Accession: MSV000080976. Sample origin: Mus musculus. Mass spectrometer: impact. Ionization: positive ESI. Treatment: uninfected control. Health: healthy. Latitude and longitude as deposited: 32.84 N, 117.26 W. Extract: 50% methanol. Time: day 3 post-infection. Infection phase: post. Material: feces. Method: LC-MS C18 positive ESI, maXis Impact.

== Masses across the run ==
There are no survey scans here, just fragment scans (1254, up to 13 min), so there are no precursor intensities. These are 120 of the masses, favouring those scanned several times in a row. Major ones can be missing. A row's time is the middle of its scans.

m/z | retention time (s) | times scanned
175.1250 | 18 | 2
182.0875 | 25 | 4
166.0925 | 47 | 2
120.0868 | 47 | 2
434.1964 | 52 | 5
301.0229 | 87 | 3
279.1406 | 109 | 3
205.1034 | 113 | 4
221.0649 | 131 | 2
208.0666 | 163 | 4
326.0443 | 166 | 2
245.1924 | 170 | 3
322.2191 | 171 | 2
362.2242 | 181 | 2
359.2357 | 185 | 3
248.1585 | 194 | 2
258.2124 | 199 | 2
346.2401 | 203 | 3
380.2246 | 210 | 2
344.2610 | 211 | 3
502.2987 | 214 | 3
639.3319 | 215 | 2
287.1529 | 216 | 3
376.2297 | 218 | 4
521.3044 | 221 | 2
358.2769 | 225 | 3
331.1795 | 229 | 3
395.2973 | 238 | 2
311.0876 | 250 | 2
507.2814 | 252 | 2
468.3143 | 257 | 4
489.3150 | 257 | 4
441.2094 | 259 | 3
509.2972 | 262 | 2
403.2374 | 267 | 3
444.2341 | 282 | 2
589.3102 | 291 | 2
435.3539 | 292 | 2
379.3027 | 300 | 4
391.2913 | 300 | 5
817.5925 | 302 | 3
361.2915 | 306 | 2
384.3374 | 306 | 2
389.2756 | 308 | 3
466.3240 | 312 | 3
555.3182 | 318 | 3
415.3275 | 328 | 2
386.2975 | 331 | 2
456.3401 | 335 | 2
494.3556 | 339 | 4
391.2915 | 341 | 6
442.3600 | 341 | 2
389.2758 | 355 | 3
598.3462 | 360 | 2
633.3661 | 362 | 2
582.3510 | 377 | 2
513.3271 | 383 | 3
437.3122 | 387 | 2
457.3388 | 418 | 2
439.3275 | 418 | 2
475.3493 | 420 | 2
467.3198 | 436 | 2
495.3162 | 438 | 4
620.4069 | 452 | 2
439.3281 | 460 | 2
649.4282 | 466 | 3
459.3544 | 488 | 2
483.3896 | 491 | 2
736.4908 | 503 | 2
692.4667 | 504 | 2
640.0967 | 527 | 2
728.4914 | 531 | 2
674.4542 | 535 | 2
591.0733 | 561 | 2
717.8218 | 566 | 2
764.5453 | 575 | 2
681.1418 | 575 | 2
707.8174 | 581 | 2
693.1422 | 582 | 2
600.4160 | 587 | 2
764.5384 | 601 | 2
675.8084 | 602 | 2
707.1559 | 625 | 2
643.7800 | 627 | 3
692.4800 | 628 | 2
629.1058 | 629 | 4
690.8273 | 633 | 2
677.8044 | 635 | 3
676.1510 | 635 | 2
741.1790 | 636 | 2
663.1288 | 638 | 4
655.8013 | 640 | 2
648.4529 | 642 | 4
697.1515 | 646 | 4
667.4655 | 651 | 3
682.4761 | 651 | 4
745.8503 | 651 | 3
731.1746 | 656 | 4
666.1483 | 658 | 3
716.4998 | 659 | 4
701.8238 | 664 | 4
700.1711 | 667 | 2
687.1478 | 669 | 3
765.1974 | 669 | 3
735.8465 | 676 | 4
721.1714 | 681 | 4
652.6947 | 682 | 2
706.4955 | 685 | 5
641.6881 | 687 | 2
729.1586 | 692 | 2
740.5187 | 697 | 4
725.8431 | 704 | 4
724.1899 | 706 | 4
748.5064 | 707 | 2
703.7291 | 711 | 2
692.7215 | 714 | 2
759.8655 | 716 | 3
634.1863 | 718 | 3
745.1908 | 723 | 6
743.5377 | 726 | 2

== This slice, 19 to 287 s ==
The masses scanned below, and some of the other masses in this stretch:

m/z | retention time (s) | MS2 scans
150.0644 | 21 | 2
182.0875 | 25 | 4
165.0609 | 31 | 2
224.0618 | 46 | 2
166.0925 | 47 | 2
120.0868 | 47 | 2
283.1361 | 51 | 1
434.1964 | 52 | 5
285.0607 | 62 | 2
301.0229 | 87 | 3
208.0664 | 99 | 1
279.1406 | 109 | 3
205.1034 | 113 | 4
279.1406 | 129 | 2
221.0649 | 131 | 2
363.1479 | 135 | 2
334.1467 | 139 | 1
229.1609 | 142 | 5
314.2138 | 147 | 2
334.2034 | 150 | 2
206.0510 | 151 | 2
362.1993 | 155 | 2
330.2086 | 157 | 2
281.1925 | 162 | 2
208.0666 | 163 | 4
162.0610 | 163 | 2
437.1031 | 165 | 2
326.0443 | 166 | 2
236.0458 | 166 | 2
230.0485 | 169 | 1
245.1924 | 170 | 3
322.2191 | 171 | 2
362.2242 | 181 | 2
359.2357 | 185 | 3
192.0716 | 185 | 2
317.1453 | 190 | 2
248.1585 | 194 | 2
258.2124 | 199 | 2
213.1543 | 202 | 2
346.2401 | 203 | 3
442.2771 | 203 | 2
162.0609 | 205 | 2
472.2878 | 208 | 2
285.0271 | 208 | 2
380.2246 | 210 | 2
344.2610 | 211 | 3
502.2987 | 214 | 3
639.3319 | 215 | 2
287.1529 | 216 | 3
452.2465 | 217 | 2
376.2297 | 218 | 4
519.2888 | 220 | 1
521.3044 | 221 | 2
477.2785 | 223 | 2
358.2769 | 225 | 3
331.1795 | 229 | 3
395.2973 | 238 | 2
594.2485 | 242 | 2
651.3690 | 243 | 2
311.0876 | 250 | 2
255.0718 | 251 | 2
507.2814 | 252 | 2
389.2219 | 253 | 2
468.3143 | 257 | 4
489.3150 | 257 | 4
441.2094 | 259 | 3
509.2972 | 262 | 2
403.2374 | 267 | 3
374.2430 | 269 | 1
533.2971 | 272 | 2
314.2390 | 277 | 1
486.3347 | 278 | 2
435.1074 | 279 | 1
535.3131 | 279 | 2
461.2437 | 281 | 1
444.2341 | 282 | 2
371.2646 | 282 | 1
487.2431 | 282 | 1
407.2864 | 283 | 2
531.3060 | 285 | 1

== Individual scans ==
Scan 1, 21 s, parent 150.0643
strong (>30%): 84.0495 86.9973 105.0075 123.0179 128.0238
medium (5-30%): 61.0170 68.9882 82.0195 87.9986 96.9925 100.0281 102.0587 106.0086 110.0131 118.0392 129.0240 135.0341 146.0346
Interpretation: Precursor loses CH4O to 118.0392, C2H7N to 105.0075.

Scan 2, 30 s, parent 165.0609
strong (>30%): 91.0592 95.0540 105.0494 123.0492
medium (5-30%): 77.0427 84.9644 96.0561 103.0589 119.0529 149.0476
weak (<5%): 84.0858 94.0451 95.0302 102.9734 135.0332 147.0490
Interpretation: Precursor loses C2H2O to 123.0492, C2H2O3 to 91.0592.

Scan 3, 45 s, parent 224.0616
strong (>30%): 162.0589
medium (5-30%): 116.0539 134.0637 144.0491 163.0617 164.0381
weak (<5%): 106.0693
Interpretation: Candidate ion formulas, none certain: C7H14NO5S+, score 0.23.

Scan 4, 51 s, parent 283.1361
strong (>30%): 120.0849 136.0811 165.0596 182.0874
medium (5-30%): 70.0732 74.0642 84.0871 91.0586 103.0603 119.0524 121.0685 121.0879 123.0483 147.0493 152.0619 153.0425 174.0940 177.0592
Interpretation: Candidate ion formulas, none certain: C10H23N2O5S+, score 0.10.

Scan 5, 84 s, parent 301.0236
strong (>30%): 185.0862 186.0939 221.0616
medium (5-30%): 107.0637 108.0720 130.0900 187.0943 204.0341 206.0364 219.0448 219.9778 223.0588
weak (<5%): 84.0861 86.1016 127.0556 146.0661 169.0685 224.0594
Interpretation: Candidate ion formulas, none certain: C12H14ClN2OS2+, score 0.41.

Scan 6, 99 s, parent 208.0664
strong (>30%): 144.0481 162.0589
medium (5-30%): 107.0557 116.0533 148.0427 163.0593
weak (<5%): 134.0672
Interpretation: Assigned ions: 162.0589 C6H12NO2S+, 148.0427 C5H10NO2S+, 144.0481 C6H10NOS+, 116.0533 C5H10NS+. Likely formula C7H13NO4S ([M+H]+, ion C7H14NO4S+). Class: Carboxylic acids and derivatives.

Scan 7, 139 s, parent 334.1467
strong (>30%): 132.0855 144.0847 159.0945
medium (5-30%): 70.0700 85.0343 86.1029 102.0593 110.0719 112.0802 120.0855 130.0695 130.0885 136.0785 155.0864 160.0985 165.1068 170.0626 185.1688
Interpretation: Small ions: 130.0885 C6H12NO2+. Candidate ion formulas, none certain: C13H24N3O5S+, score 0.10.

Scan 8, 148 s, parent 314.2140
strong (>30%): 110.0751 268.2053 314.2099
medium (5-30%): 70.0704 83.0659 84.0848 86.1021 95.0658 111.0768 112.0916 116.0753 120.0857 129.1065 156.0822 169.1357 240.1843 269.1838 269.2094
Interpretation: Small ions: 156.0822 C11H10N+.

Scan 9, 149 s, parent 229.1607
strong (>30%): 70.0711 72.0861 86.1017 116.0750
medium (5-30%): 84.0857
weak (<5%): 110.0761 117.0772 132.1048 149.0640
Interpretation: Tentative composition C16H21O+. May be an in-source fragment. Some main peaks are unassigned, so the spectrum may be mixed.

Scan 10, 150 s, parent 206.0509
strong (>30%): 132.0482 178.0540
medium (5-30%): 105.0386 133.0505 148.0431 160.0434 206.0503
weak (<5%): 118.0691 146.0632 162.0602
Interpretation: Candidate ion formulas, none certain: C7H12NO4S+, score 0.56. Top candidate: [M+H]+ of C7H11NO4S. Assuming C7H12NO4S+: assigned ions: 178.0540 C6H12NO3S+, 132.0482 C5H10NOS+.

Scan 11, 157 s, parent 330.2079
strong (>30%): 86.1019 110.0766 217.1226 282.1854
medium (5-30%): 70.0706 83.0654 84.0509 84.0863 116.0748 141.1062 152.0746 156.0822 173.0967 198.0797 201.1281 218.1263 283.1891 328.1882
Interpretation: Small ions: 156.0822 C11H10N+.

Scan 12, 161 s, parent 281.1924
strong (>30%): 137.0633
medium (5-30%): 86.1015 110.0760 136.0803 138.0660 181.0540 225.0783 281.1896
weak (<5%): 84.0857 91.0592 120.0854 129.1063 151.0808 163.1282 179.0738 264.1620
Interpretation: Candidate ion formulas, none certain: C12H29N2O3S+, score 0.22.

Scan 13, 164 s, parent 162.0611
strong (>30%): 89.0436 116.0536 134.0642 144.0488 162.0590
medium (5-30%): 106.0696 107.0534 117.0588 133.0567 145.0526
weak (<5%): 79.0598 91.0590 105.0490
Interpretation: Peaks explained: 144.0488 C6H10NOS+, 116.0536 C5H10NS+, 89.0436 C4H9S+. Likely formula C6H11NO2S ([M+H]+, ion C6H12NO2S+).

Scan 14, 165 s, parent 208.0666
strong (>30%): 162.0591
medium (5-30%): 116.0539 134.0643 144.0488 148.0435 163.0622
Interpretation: Candidate ion formulas, none certain: C7H14NO4S+, score 0.63. Top candidate: [M+H]+ of C7H13NO4S. Assuming C7H14NO4S+: assigned product ions: 162.0591 C6H12NO2S+, 144.0488 C6H10NOS+, 134.0643 C5H12NOS+, 116.0539 C5H10NS+.

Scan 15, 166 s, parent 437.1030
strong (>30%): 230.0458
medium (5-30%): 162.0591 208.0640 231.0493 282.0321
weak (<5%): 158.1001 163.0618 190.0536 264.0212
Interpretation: Candidate ion formulas, none certain: C19H21N2O8S+, score 0.13.

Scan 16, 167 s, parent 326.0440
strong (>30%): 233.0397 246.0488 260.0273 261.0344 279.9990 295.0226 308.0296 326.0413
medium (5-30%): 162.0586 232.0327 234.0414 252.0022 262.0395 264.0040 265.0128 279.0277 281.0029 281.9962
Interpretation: Likely metal adduct ion.

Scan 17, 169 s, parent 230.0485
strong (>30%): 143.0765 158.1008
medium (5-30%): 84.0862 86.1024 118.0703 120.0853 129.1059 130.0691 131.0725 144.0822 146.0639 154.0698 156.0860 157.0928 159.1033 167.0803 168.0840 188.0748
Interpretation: Tentative composition C7H13NNaO4S+. This ion alone may not settle the call. Some main peaks are unassigned, so the spectrum may be mixed.

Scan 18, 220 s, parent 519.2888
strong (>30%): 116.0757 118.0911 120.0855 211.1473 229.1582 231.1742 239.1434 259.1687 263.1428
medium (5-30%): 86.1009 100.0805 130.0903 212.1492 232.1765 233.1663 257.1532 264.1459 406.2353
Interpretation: Tentative composition C26H39N4O7+. This scan alone may not settle the call.

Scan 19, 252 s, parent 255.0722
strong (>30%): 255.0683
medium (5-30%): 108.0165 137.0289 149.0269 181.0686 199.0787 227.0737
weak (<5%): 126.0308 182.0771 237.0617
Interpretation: Precursor loses H2O to 237.0617, C5H7NO3 to 126.0308.

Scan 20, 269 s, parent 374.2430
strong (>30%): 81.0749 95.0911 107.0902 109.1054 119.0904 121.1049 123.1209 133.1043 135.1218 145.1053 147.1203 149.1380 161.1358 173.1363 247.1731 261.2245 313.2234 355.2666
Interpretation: Unassigned.

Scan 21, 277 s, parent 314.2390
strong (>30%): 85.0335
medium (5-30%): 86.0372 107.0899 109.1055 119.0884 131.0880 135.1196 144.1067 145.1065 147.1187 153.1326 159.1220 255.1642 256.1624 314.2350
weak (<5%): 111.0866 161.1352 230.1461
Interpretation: Precursor loses C3H9N to 255.1642.

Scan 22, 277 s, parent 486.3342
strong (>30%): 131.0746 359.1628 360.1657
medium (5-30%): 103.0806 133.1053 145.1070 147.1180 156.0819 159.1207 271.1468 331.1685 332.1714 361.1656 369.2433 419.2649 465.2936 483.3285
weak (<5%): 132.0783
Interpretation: Small ions: 156.0819 C11H10N+, 147.1180 C11H15+.

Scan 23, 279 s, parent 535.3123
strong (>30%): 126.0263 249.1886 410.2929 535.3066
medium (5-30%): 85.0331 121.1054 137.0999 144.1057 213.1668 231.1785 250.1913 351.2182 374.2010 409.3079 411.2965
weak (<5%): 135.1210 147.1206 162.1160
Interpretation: Likely formula C25H46N2O8S ([M+H]+, ion C25H47N2O8S+). This scan alone may not settle the call.
Chance of each structure for C25H46N2O8S [M+H]+:
  C[N+](C)(C)CC(CC(=O)[O-])OC(=O)CCCCCCCC=CCCCCCC(=O)NCCS(=O)(=O)O (in silico), p=0.16
  not listed, p=0.84

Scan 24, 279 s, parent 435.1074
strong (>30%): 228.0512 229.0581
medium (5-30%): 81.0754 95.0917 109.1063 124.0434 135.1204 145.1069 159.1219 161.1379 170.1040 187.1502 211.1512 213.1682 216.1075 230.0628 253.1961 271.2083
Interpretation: Candidate ion formulas, none certain: C20H23N2O5S2+, score 0.16.

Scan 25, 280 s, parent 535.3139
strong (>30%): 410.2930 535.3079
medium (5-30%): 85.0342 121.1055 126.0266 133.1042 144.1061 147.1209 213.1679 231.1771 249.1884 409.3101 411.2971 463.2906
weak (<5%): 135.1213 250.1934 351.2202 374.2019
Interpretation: Fragments: 463.2906 C22H43N2O6S+, 213.1679 C13H25S+. Likely formula C25H46N2O8S ([M+H]+, ion C25H47N2O8S+).
Chance of each structure for C25H46N2O8S [M+H]+:
  C[N+](C)(C)CC(CC(=O)[O-])OC(=O)CCCCCCCC=CCCCCCC(=O)NCCS(=O)(=O)O (in silico), p=0.22
  not listed, p=0.78

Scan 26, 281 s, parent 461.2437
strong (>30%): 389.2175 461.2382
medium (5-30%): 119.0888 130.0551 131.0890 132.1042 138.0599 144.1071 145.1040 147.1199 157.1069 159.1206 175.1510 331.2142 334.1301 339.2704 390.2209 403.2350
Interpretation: Small ions: 132.1042 C6H14NO2+.

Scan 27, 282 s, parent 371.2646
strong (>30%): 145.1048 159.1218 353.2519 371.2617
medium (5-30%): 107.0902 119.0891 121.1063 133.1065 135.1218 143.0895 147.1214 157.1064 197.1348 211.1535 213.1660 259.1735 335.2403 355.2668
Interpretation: Candidate ion formulas, none certain: C21H39O3S+, score 0.18.

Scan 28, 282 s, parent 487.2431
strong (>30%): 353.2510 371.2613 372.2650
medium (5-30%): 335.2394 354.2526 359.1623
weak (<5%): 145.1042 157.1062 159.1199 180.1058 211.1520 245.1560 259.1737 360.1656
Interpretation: Tentative composition C24H39O8S+. This scan alone may not settle the call.
Chance of each structure for C24H38O8S [M+H]+:
  CC(CCC(=O)O)C1CCC2C3C(OS(=O)(=O)O)CC4CC(=O)CCC4(C)C3CC(O)C12C, p=0.22
  not listed, p=0.78

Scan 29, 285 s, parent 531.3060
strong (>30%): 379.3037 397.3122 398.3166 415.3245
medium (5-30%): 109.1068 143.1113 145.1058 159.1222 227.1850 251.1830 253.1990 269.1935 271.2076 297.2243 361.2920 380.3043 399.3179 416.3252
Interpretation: Tentative composition C27H47O8S+. This scan alone may not settle the call.

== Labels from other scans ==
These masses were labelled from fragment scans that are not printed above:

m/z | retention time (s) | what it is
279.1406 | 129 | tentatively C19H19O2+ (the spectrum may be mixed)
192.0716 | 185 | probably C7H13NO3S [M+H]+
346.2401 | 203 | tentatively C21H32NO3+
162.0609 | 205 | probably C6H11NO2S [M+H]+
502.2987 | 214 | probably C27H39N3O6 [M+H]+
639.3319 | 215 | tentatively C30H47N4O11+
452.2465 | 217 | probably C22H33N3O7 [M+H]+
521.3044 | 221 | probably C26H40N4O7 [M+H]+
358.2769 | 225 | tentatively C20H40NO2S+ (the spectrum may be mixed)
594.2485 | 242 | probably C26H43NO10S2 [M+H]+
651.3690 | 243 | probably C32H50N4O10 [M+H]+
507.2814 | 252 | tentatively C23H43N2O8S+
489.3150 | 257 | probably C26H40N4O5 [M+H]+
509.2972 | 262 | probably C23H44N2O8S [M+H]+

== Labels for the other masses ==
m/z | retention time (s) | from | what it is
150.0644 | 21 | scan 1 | unknown
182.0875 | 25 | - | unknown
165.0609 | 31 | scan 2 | unknown
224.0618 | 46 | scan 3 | unknown
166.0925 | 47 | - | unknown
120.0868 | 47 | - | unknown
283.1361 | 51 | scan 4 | unknown
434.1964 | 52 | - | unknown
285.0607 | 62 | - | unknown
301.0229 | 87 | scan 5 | unknown
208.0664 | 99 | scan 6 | probably C7H13NO4S [M+H]+
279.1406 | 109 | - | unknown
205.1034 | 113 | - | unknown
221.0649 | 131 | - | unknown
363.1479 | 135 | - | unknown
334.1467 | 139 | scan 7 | unknown
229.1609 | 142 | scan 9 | tentatively C16H21O+ (the spectrum may be mixed)
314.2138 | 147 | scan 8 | unknown
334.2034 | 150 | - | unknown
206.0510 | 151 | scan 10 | unknown
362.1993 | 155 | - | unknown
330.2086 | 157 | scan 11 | unknown
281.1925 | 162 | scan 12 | unknown
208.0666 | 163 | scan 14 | unknown
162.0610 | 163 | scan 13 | probably C6H11NO2S [M+H]+
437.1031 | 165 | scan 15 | unknown
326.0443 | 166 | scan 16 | probably a metal adduct ion
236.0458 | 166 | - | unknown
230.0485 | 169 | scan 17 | tentatively C7H13NNaO4S+ (the spectrum may be mixed)
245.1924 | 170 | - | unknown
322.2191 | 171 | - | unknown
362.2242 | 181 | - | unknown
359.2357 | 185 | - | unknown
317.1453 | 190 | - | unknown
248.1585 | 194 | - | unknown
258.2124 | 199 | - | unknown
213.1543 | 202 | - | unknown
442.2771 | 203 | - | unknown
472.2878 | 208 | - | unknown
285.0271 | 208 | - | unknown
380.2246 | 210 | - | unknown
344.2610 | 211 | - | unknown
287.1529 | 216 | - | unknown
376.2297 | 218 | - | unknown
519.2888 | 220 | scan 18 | tentatively C26H39N4O7+
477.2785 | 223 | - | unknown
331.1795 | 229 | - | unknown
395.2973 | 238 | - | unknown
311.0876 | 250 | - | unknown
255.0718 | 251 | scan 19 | unknown
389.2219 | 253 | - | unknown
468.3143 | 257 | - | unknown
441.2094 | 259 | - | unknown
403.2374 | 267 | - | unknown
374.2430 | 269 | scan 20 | unknown
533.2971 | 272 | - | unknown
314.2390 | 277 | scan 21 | unknown
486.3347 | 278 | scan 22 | unknown
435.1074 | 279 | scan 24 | unknown
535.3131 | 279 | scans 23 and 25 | probably C25H46N2O8S [M+H]+
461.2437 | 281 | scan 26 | unknown
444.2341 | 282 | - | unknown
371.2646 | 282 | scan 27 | unknown
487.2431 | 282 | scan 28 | tentatively C24H39O8S+
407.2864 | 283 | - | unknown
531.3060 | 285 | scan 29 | tentatively C27H47O8S+